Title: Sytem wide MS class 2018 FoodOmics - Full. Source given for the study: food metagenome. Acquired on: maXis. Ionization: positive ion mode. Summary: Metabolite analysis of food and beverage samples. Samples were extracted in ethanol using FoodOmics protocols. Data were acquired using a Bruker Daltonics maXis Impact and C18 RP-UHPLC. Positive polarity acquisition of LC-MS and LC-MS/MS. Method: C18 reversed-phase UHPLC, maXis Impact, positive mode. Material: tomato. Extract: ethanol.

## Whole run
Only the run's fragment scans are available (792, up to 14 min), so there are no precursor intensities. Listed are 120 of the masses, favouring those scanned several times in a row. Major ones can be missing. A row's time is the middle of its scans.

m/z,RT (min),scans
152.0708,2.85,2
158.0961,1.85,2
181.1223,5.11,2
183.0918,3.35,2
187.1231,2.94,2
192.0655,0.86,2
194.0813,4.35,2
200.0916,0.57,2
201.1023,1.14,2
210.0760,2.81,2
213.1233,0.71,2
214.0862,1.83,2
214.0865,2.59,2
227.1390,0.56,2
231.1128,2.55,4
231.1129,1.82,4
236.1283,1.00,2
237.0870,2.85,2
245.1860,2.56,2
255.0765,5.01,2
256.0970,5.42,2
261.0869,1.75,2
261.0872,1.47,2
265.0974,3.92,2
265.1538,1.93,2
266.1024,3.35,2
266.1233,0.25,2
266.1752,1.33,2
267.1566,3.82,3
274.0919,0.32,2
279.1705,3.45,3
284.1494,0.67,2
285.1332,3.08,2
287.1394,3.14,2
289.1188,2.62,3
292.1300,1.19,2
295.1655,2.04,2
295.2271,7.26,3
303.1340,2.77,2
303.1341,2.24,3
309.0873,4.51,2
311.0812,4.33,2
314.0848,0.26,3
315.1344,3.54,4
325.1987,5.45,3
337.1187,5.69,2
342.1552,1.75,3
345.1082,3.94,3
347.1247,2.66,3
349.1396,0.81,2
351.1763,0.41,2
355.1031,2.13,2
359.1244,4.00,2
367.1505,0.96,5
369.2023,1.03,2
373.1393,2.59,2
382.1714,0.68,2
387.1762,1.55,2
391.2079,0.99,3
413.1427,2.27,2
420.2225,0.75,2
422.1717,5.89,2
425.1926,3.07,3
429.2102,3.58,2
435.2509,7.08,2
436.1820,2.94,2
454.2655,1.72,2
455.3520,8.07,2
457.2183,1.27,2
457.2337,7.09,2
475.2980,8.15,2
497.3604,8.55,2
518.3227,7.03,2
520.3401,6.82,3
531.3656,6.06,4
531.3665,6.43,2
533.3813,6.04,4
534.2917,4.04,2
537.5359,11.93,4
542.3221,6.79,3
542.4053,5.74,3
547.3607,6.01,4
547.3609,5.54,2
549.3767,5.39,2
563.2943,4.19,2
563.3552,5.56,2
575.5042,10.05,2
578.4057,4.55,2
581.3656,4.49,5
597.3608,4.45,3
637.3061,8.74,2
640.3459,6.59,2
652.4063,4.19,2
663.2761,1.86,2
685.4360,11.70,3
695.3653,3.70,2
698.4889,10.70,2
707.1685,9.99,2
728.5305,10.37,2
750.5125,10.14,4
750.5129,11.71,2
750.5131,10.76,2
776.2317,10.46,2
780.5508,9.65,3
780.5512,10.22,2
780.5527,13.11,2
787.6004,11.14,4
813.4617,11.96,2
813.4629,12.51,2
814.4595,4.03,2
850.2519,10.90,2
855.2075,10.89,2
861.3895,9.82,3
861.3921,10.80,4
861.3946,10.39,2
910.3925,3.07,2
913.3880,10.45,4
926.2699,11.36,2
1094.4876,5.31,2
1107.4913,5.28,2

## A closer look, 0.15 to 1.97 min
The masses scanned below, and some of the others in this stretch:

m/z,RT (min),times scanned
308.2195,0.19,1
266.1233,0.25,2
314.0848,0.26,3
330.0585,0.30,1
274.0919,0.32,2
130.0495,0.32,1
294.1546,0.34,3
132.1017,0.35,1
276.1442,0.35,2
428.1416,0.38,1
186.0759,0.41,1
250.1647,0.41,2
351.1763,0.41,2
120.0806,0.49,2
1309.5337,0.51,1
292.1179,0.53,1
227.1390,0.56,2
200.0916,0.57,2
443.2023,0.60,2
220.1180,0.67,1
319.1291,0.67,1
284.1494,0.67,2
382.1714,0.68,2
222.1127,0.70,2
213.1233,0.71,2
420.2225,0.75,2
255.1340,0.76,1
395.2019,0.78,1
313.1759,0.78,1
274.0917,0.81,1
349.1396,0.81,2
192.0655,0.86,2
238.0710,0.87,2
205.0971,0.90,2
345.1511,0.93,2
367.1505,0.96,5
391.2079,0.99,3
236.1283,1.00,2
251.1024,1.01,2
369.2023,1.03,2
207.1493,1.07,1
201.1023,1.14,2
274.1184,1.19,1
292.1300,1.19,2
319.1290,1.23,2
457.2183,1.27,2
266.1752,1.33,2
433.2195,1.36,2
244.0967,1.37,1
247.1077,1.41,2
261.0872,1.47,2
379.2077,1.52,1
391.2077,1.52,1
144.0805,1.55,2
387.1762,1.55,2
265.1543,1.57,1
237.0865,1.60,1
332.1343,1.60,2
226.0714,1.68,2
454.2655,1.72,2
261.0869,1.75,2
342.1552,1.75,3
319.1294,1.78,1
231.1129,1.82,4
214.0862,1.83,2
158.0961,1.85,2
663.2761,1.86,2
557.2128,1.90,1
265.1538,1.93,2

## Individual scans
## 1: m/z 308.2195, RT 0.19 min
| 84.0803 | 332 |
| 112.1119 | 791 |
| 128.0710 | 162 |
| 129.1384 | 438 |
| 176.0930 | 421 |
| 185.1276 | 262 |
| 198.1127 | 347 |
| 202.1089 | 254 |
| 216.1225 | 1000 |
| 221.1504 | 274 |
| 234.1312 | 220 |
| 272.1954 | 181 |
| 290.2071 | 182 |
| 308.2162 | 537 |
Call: C13H30N3O5+; most likely C13H29N3O5 as [M+H]+. No structure assigned.
Annotated peaks: 84.0803 C5H10N+ | 112.1119 C7H14N+ | 128.0710 C6H10NO2+ | 129.1384 C7H17N2+ | 198.1127 C10H16NO3+ | 216.1225 C10H18NO4+ | 221.1504 C9H21N2O4+ (C4H9NO lost) | 272.1954 C13H26N3O3+ (2 H2O lost) | 290.2071 C13H28N3O4+ (H2O lost) | 308.2162 C13H30N3O5+ precursor
Ranked candidates for C13H29N3O5 [M+H]+: NCCCNCCCCNCC(=O)C(O)C(O)C(O)CO (in silico) (0.17) | none of these (0.83)

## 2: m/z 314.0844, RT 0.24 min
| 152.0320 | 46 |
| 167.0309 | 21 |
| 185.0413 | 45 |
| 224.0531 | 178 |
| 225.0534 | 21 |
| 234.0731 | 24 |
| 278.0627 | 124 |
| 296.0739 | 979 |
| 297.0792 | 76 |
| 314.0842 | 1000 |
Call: [M+Na]+ of C11H17NO8; a weak lead is N-Fructosyl pyroglutamate, O=C(O)C1CCC(=O)N1CC1(O)OC(CO)C(O)C1O or something close to it.
Annotated peaks: 152.0320 C5H7NNaO3+ | 185.0413 C6H10NaO5+ | 224.0531 C8H11NNaO5+ (C3H6O3 lost) | 296.0739 C11H15NNaO7+ (H2O lost) | 314.0842 C11H17NNaO8+ precursor
Ranked candidates for C11H17NO8 [M+Na]+: N-Fructosyl pyroglutamate, O=C(O)C1CCC(=O)N1CC1(O)OC(CO)C(O)C1O (0.18) | O=C(O)C1CCC(=O)N1CC1(O)OCC(O)C(O)C1O (0.09) | none of these (0.73)

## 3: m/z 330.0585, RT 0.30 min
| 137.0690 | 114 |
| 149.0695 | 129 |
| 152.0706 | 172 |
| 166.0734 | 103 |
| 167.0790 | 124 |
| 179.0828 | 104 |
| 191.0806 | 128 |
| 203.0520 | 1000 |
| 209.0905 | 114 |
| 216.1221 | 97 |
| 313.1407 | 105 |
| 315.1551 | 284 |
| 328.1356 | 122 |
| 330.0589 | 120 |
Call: Comes out with scan 2, and together they fit one molecule, C11H17NO8, as [M+Na]+ there and [M+K]+ here. Without that clue: By mass alone: 152.0706 C8H10NO2+.

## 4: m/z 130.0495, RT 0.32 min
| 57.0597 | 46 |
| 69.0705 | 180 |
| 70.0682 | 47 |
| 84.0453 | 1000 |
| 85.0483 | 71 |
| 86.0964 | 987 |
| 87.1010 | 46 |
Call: Ion formula probably C5H8NO3+. This ion alone may not settle the call. Much of the strong signal is not assigned to this ion.

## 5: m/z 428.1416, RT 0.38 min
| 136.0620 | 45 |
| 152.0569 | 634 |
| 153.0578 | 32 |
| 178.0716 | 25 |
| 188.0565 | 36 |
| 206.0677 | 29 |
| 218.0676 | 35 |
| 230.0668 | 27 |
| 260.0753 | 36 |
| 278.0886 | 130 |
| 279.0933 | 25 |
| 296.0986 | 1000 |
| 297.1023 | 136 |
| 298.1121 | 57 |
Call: C16H22N5O9+; most likely C16H21N5O9 as [M+H]+. No structure assigned. Likely class: Purine nucleosides.
Annotated peaks: 136.0620 C5H6N5+ | 152.0569 C5H6N5O+ | 278.0886 C11H12N5O4+ | 296.0986 C11H14N5O5+

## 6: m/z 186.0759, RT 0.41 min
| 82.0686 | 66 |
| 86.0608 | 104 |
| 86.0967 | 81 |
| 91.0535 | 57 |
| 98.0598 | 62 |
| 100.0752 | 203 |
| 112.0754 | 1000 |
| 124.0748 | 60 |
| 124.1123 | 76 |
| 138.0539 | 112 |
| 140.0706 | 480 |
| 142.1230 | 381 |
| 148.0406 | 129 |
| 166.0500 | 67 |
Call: Ion formula probably C8H12NO4+.
Annotated peaks: 86.0608 C4H8NO+ | 86.0967 C5H12N+ (C3O4 lost) | 91.0535 C7H7+ (CH5NO4 lost) | 98.0598 C5H8NO+ (C3H4O3 lost) | 100.0752 C5H10NO+ (C3H2O3 lost) | 112.0754 C6H10NO+ (C2H2O3 lost) | 124.0748 C7H10NO+ (CH2O3 lost) | 140.0706 C7H10NO2+ (CH2O2 lost)

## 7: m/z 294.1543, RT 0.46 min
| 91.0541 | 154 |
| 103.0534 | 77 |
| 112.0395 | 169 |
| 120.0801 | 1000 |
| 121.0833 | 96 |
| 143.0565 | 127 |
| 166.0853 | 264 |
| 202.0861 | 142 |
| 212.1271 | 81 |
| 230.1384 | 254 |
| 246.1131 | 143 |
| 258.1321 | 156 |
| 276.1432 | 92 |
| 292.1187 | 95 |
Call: Ion formula probably C12H24NO7+.
Annotated peaks: 91.0541 C7H7+ | 103.0534 C8H7+ | 112.0395 C5H6NO2+ | 120.0801 C8H10N+ | 166.0853 C9H12NO2+ | 212.1271 C11H18NO3+ | 230.1384 C11H20NO4+ (CH2O2 + H2O lost) | 276.1432 C12H22NO6+ (H2O lost)

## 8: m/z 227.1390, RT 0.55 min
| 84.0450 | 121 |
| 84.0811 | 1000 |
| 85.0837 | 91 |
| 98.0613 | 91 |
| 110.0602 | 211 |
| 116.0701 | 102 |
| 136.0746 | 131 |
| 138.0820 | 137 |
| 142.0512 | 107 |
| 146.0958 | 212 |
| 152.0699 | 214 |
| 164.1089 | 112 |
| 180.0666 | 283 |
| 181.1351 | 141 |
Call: Ion formula probably C11H19N2O3+. This ion alone may not settle the call.
Annotated peaks: 84.0450 C4H6NO+ | 84.0811 C5H10N+ | 110.0602 C6H8NO+ | 116.0701 C5H10NO2+ | 146.0958 C10H12N+ | 152.0699 C8H10NO2+ (C3H9NO lost)

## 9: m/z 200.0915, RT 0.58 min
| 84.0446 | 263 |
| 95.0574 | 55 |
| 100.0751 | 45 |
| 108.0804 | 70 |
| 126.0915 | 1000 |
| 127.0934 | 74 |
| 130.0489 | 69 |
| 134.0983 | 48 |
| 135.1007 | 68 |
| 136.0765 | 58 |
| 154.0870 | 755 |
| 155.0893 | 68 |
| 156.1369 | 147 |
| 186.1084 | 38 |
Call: Ion formula probably C9H14NO4+. This ion alone may not settle the call.
Annotated peaks: 84.0446 C4H6NO+ | 100.0751 C5H10NO+ | 108.0804 C7H10N+ (C2H4O4 lost) | 126.0915 C7H12NO+ (C2H2O3 lost) | 130.0489 C5H8NO3+ (C4H6O lost) | 136.0765 C8H10NO+ (CH2O2 + H2O lost) | 154.0870 C8H12NO2+ (CH2O2 lost)

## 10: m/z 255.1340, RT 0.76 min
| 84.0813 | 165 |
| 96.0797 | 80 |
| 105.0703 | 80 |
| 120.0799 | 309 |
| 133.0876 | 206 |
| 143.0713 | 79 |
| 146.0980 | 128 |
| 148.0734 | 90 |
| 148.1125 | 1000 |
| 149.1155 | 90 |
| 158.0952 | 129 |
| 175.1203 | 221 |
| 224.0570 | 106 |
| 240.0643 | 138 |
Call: Ion formula probably C12H19N2O4+. This ion alone may not settle the call.
Annotated peaks: 84.0813 C5H10N+ | 105.0703 C8H9+ | 120.0799 C8H10N+ | 133.0876 C9H11N+• | 148.1125 C10H14N+

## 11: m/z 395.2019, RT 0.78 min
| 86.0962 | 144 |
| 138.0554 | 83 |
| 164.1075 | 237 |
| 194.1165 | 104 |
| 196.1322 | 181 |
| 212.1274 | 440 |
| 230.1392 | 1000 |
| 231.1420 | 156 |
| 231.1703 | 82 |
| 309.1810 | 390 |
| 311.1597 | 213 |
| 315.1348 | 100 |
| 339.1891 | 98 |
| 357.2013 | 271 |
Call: Tentative formulas, best first: C16H31N2O9+ 0.10. By mass alone: 164.1075 C10H14NO+, 138.0554 C7H8NO2+, 86.0962 C5H12N+.

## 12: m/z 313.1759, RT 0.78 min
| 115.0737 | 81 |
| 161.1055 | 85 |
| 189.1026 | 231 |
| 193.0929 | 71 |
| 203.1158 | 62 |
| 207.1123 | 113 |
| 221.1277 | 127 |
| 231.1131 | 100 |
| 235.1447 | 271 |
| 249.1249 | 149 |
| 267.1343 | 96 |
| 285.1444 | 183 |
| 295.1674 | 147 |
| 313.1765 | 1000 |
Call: Tentative formulas, best first: C15H25N2O5+ 0.77. The first would be C15H24N2O5 as [M+H]+. If C15H25N2O5+: assigned ions: 285.1444 C13H21N2O5+, 267.1343 C13H19N2O4+, 235.1447 C13H19N2O2+, 231.1131 C13H15N2O2+, 221.1277 C12H17N2O2+, 207.1123 C11H15N2O2+. Precursor loses C2H4 to 285.1444, C2H6O to 267.1343.

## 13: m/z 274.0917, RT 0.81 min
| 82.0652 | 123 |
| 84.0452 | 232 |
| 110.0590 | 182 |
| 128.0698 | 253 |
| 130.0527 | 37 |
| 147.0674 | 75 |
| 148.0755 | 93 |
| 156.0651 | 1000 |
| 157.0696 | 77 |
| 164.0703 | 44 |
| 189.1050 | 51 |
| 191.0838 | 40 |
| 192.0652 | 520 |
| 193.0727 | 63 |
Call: Tentative formulas, best first: C11H16NO7+ 0.42. By mass alone: 82.0652 C5H8N+.

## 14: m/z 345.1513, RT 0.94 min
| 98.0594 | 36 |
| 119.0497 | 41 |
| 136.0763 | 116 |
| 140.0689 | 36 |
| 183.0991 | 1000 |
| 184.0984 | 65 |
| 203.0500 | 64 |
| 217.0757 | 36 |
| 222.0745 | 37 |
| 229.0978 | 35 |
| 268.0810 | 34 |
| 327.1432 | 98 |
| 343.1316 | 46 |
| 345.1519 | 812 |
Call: Precursor loses C6H10O5 to 183.0991. By mass alone: 136.0763 C8H10NO+.

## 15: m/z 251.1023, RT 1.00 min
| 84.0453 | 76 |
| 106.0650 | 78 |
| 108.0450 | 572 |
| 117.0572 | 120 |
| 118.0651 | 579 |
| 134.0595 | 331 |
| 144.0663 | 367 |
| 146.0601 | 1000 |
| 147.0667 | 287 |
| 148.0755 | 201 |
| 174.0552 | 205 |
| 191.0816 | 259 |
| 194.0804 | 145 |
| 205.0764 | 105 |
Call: Ion formula probably C12H15N2O4+.
Annotated peaks: 84.0453 C4H6NO+ | 106.0650 C7H8N+ | 108.0450 C6H6NO+ | 117.0572 C8H7N+• | 118.0651 C8H8N+ | 134.0595 C8H8NO+ | 144.0663 C6H10NO3+ | 146.0601 C9H8NO+ | 148.0755 C9H10NO+ | 174.0552 C10H8NO2+ (C2H7NO2 lost) | 191.0816 C10H11N2O2+ (C2H4O2 lost) | 194.0804 C10H12NO3+ (C2H3NO lost)

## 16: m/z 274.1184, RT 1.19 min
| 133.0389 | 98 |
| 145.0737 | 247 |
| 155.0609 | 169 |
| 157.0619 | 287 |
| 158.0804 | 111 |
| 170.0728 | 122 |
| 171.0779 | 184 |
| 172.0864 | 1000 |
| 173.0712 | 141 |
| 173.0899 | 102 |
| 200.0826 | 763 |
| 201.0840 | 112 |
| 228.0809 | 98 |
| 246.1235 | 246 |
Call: C14H16N3O3+; most likely C14H15N3O3 as [M+H]+. No structure assigned.
Annotated peaks: 133.0389 C7H5N2O+ | 155.0609 C10H7N2+ | 158.0804 C7H12NO3+ | 170.0728 C12H10O+• | 172.0864 C10H10N3+ | 173.0712 C10H9N2O+ | 200.0826 C11H10N3O+ (C3H6O2 lost) | 246.1235 C13H16N3O2+ (CO lost)

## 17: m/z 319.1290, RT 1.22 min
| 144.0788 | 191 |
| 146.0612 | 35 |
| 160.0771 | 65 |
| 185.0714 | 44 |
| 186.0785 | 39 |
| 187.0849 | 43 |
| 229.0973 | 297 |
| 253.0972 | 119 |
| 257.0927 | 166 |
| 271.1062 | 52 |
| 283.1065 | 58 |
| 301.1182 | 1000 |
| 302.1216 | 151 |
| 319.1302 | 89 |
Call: C16H19N2O5+; most likely C16H18N2O5 as [M+H]+. No structure assigned.
Annotated peaks: 185.0714 C11H9N2O+ | 229.0973 C13H13N2O2+ (C3H6O3 lost) | 253.0972 C15H13N2O2+ | 257.0927 C14H13N2O3+ (C2H6O2 lost) | 283.1065 C16H15N2O3+ (2 H2O lost) | 301.1182 C16H17N2O4+ (H2O lost) | 319.1302 C16H19N2O5+ precursor

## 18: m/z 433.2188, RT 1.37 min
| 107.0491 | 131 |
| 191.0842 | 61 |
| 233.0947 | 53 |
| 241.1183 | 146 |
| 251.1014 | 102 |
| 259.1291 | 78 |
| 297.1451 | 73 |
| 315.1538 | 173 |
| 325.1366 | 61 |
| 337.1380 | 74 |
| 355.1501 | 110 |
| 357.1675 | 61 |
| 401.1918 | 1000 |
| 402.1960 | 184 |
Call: Tentative formulas, best first: C20H37N2O4S2+ 0.36. Precursor loses CH4O to 401.1918. By mass alone: 107.0491 C7H7O+.

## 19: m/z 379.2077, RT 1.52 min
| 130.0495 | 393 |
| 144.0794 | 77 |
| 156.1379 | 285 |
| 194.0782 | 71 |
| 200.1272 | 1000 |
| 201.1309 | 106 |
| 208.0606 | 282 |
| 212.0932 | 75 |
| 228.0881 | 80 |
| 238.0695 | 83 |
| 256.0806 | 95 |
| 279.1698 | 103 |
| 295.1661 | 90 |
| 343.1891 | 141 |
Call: C16H31N2O8+; most likely C16H30N2O8 as [M+H]+. No structure assigned. Likely class: Carboxylic acids and derivatives.
Annotated peaks: 130.0495 C5H8NO3+ | 156.1379 C9H18NO+ | 200.1272 C10H18NO3+ | 208.0606 C10H10NO4+ | 279.1698 C15H23N2O3+ | 295.1661 C15H23N2O4+

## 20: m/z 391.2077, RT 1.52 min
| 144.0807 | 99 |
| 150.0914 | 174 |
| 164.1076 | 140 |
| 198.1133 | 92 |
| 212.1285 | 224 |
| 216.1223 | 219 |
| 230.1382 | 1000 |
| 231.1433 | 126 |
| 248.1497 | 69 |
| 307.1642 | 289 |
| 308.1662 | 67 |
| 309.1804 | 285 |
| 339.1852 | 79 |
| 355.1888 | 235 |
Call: C17H31N2O8+; most likely C17H30N2O8 as [M+H]+. No structure assigned. Likely class: Carboxylic acids and derivatives.
Annotated peaks: 144.0807 C10H10N+ | 150.0914 C9H12NO+ | 164.1076 C10H14NO+ | 198.1133 C10H16NO3+ | 212.1285 C11H18NO3+ | 216.1223 C10H18NO4+ | 230.1382 C11H20NO4+ | 248.1497 C11H22NO5+ | 307.1642 C16H23N2O4+ | 309.1804 C16H25N2O4+
Ranked candidates for C17H30N2O8 [M+H]+: CC(C)CC(NCC(=O)C(O)C(O)C(O)CO)C(=O)N1CCCC1C(=O)O (in silico) (0.17) | CCC(C)C(NCC(=O)C(O)C(O)C(O)CO)C(=O)N1CCCC1C(=O)O (in silico) (0.03) | none of these (0.80)

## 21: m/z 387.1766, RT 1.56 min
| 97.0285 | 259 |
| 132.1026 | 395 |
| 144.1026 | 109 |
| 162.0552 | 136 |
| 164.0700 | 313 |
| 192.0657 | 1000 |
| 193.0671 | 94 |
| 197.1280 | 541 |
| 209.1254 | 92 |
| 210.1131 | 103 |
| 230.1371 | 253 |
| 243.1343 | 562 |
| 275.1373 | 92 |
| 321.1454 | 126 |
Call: Ion formula probably C17H27N2O8+.
Annotated peaks: 97.0285 C5H5O2+ | 132.1026 C6H14NO2+ | 144.1026 C7H14NO2+ | 162.0552 C9H8NO2+ | 164.0700 C9H10NO2+ | 192.0657 C10H10NO3+ | 197.1280 C10H17N2O2+ | 210.1131 C11H16NO3+ | 243.1343 C11H19N2O4+ | 321.1454 C16H21N2O5+

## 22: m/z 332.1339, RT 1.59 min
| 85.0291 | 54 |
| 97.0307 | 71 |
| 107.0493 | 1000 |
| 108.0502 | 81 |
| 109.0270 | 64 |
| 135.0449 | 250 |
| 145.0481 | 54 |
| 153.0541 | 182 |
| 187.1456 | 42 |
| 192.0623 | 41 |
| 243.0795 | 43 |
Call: Ion formula probably C14H22NO8+. This spectrum alone may not be enough to confirm it.
Annotated peaks: 85.0291 C4H5O2+ | 107.0493 C7H7O+ | 135.0449 C8H7O2+ | 153.0541 C8H9O3+

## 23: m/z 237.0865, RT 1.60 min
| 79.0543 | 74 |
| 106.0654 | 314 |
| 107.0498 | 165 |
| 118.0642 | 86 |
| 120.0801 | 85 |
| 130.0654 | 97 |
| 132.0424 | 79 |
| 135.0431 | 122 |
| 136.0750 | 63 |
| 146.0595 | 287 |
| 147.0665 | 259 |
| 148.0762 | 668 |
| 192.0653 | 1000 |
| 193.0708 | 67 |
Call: C11H13N2O4+; most likely C11H12N2O4 as [M+H]+. No structure assigned.
Annotated peaks: 79.0543 C6H7+ | 106.0654 C7H8N+ | 107.0498 C7H7O+ | 118.0642 C8H8N+ | 120.0801 C8H10N+ | 130.0654 C9H8N+ | 135.0431 C8H7O2+ | 136.0750 C8H10NO+ | 146.0595 C9H8NO+ (C2H5NO3 lost) | 148.0762 C9H10NO+ (C2H3NO3 lost) | 192.0653 C10H10NO3+ (CH3NO lost)

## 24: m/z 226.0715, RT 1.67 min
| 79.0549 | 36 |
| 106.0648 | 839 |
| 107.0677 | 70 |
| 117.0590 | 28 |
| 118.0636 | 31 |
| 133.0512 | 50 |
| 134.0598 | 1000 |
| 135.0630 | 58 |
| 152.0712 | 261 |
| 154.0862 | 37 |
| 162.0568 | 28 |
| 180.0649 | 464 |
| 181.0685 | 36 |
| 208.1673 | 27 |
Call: C10H12NO5+; most likely C10H11NO5 as [M+H]+. No structure assigned.
Annotated peaks: 106.0648 C7H8N+ | 134.0598 C8H8NO+ (C2H4O4 lost) | 152.0712 C8H10NO2+ (C2H2O3 lost) | 180.0649 C9H10NO3+ (CH2O2 lost)

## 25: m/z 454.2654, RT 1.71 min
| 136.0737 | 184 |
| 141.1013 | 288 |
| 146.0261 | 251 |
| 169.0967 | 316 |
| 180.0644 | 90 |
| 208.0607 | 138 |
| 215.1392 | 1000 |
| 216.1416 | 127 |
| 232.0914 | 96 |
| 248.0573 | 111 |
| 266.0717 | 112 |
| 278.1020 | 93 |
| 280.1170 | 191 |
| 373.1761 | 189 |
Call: Unknown.

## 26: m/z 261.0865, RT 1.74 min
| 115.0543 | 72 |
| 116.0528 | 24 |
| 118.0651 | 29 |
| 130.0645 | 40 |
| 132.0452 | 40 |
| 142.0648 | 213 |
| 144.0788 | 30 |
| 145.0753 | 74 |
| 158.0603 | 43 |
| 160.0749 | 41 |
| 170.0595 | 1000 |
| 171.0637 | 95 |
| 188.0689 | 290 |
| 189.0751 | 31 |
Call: [M+H]+ of C13H12N2O4; best candidate, uncertain: O=C(O)C1Cc2c([nH]c3ccccc23)C(C(=O)O)N1.
Annotated peaks: 115.0543 C9H7+ | 142.0648 C10H8N+ | 145.0753 C9H9N2+ | 158.0603 C10H8NO+ | 160.0749 C10H10NO+ | 170.0595 C11H8NO+ (C2H5NO3 lost)
Ranked candidates for C13H12N2O4 [M+H]+: O=C(O)C1Cc2c([nH]c3ccccc23)C(C(=O)O)N1 (0.59) | none of these (0.41)

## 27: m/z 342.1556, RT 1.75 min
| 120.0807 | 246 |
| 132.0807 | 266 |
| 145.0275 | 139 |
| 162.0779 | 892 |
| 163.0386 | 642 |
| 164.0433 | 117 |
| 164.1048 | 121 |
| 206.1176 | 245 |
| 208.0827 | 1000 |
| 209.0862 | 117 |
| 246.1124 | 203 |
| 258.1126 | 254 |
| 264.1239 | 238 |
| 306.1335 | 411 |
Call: Ion formula probably C16H24NO7+. This scan alone may not settle the call.
Annotated peaks: 120.0807 C8H10N+ | 132.0807 C9H10N+ | 145.0275 C9H5O2+ | 163.0386 C9H7O3+ | 206.1176 C12H16NO2+ | 246.1124 C14H16NO3+ | 258.1126 C15H16NO3+ | 264.1239 C14H18NO4+ (C2H6O3 lost) | 306.1335 C16H20NO5+ (2 H2O lost)

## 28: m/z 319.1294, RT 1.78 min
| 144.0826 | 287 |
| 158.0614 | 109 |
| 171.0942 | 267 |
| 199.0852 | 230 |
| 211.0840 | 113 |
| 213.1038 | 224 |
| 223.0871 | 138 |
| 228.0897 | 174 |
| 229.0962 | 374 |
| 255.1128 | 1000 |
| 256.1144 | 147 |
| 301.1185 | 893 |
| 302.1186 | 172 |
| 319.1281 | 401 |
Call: Precursor loses H2O to 301.1185, CH2O2 + H2O to 255.1128.

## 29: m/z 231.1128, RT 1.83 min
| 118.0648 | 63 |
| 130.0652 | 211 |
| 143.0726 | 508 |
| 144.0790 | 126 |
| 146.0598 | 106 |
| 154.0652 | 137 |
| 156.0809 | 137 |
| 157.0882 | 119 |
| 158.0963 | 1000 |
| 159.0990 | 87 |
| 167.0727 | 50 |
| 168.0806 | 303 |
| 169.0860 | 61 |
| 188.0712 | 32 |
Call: [M+H]+, C13H14N2O2, CC1NC(C(=O)O)Cc2c1[nH]c1ccccc21, Tetrahydroharman-3-carboxylic acid [level 2]. Compound class: Harmala alkaloids.
Annotated peaks: 118.0648 C8H8N+ | 130.0652 C9H8N+ indolylmethyl (quinolinium) | 143.0726 C10H9N+• | 146.0598 C9H8NO+ (C4H7NO lost) | 154.0652 C11H8N+ (C2H7NO2 lost) | 156.0809 C11H10N+ (C2H5NO2 lost) | 157.0882 C11H11N+• | 158.0963 C11H12N+ (C2H3NO2 lost) | 168.0806 C12H10N+ (CH5NO2 lost) | 188.0712 C11H10NO2+ (C2H5N lost)

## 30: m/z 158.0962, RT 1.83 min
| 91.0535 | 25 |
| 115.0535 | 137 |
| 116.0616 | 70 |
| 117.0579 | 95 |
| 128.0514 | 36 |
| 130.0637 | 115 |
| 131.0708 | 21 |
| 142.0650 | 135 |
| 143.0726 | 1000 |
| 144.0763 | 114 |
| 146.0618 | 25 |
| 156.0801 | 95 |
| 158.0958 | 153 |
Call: Composition C11H12N+; not identified further. May be an in-source fragment.
Annotated peaks: 115.0535 C9H7+ (C2H5N lost) | 142.0650 C10H8N+ (CH4 lost) | 143.0726 C10H9N+• | 158.0958 C11H12N+ precursor

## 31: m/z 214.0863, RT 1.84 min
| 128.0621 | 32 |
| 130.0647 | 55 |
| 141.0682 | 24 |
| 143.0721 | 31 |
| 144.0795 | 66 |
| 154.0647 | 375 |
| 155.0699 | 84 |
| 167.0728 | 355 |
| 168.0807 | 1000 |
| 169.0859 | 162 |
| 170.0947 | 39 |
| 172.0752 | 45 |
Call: Elutes with scan 29, and the two masses fit one molecule, C13H14N2O2, as [M+H]+ there and [M+H-NH3]+ here. The ion is then C13H12NO2+.
Annotated peaks: 130.0647 C9H8N+ (C4H4O2 lost) | 154.0647 C11H8N+ (C2H4O2 lost) | 167.0728 C12H9N+• | 168.0807 C12H10N+ (CH2O2 lost) | 172.0752 C11H10NO+ (C2H2O lost)
Ranked candidates for C13H11NO2 [M+H]+: 5-(1H-indol-3-yl)penta-2,4-dienoic acid, O=C(O)C=CC=Cc1c[nH]c2ccccc12 (0.05) | 2-(3H-pyrrolo[1,2-a]indol-3-yl)acetic acid, O=C(O)CC1C=Cn2c1cc1ccccc12 (0.05) | none of these (0.90)

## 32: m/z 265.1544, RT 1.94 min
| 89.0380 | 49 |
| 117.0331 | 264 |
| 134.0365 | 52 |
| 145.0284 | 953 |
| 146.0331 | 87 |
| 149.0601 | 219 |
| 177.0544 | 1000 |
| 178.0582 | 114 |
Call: Feruloylputrescine, C14H20N2O3, [M+H]+, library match (level 2). SMILES C(CN)CCNC(=O)C=Cc1ccc(O)c(OC)c1. Compound class: Phenylpropanoids and polyketides / Cinnamic acids and derivatives.
Annotated peaks: 89.0380 C7H5+ | 117.0331 C8H5O+ | 145.0284 C9H5O2+ | 149.0601 C9H9O2+ (piece *C=Cc1ccc(O)c(OC)c1) | 177.0544 C10H9O3+ feruloyl acylium

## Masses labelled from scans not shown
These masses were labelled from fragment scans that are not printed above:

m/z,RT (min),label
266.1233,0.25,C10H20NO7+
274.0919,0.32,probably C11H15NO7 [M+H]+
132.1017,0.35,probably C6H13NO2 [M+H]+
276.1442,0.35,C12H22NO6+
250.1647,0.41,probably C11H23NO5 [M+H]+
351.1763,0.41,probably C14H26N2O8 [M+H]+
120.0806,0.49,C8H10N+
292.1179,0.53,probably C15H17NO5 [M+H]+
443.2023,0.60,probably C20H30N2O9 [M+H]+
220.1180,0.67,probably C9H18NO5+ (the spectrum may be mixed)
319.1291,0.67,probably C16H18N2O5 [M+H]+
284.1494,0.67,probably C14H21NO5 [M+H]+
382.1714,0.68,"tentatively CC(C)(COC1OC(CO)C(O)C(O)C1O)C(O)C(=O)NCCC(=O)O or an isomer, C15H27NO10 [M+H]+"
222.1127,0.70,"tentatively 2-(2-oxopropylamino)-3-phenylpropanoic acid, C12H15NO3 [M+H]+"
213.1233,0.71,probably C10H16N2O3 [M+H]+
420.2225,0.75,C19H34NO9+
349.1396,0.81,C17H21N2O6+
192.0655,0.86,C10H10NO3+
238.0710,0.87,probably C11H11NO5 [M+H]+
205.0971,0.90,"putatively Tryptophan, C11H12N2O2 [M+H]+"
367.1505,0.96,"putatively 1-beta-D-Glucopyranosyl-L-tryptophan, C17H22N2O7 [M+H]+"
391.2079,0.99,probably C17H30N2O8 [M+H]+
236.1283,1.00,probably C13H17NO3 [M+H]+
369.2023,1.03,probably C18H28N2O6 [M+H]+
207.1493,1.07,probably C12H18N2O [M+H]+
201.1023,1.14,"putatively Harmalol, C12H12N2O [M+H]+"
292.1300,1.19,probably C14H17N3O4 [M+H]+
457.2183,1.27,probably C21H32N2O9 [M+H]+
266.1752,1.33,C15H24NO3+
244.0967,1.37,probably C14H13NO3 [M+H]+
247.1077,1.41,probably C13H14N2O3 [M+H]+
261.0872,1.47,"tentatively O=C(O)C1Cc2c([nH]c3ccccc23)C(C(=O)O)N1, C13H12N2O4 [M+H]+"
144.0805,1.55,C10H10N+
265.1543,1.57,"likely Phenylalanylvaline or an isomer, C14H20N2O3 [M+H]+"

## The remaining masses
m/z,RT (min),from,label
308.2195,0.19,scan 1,probably C13H29N3O5 [M+H]+
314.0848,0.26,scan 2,"tentatively N-Fructosyl pyroglutamate or an isomer, C11H17NO8 [M+Na]+"
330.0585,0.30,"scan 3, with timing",probably [M+K]+ of the molecule that gives 314.0848 (tentatively N-Fructosyl pyroglutamate or an isomer)
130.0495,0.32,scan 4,tentatively C5H8NO3+ (the spectrum may be mixed)
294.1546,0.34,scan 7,tentatively C12H24NO7+
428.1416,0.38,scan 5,probably C16H21N5O9 [M+H]+
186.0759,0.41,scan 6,tentatively C8H12NO4+
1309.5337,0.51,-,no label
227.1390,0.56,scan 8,tentatively C11H19N2O3+
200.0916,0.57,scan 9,tentatively C9H14NO4+
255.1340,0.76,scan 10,tentatively C12H19N2O4+
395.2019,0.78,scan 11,no label
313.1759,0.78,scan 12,no label
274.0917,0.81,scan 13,no label
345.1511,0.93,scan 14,no label
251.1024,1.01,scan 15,tentatively C12H15N2O4+
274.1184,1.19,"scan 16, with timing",probably [M+H-H2O]+ of the molecule that gives 292.1300 (C14H17N3O4)
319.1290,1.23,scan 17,probably C16H18N2O5 [M+H]+
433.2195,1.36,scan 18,no label
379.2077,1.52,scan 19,probably C16H30N2O8 [M+H]+
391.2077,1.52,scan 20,probably C17H30N2O8 [M+H]+
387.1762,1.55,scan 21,tentatively C17H27N2O8+
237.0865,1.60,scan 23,probably C11H12N2O4 [M+H]+
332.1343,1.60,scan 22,tentatively C14H22NO8+
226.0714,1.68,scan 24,probably C10H11NO5 [M+H]+
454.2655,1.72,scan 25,no label
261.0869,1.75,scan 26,"tentatively O=C(O)C1Cc2c([nH]c3ccccc23)C(C(=O)O)N1, C13H12N2O4 [M+H]+"
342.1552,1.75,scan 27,tentatively C16H24NO7+
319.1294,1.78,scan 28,no label
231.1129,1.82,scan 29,"putatively Tetrahydroharman-3-carboxylic acid, C13H14N2O2 [M+H]+"
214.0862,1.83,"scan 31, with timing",probably [M+H-NH3]+ of the molecule that gives 231.1129 (putatively Tetrahydroharman-3-carboxylic acid)
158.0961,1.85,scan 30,C11H12N+
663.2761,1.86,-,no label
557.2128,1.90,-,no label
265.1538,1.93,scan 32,"putatively Feruloylputrescine, C14H20N2O3 [M+H]+"

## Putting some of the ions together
- At 0.26 min, 2 masses probably come from one molecule, tentatively N-Fructosyl pyroglutamate or an isomer (C11H17NO8): 314.0848 [M+Na]+ and 330.0585 [M+K]+.
- At 1.19 min, 2 masses probably come from one molecule, C14H17N3O4: 292.1300 [M+H]+ and 274.1184 [M+H-H2O]+.
- At 1.82 min, 2 masses probably come from one molecule, putatively Tetrahydroharman-3-carboxylic acid (C13H14N2O2): 231.1129 [M+H]+ and 214.0862 [M+H-NH3]+.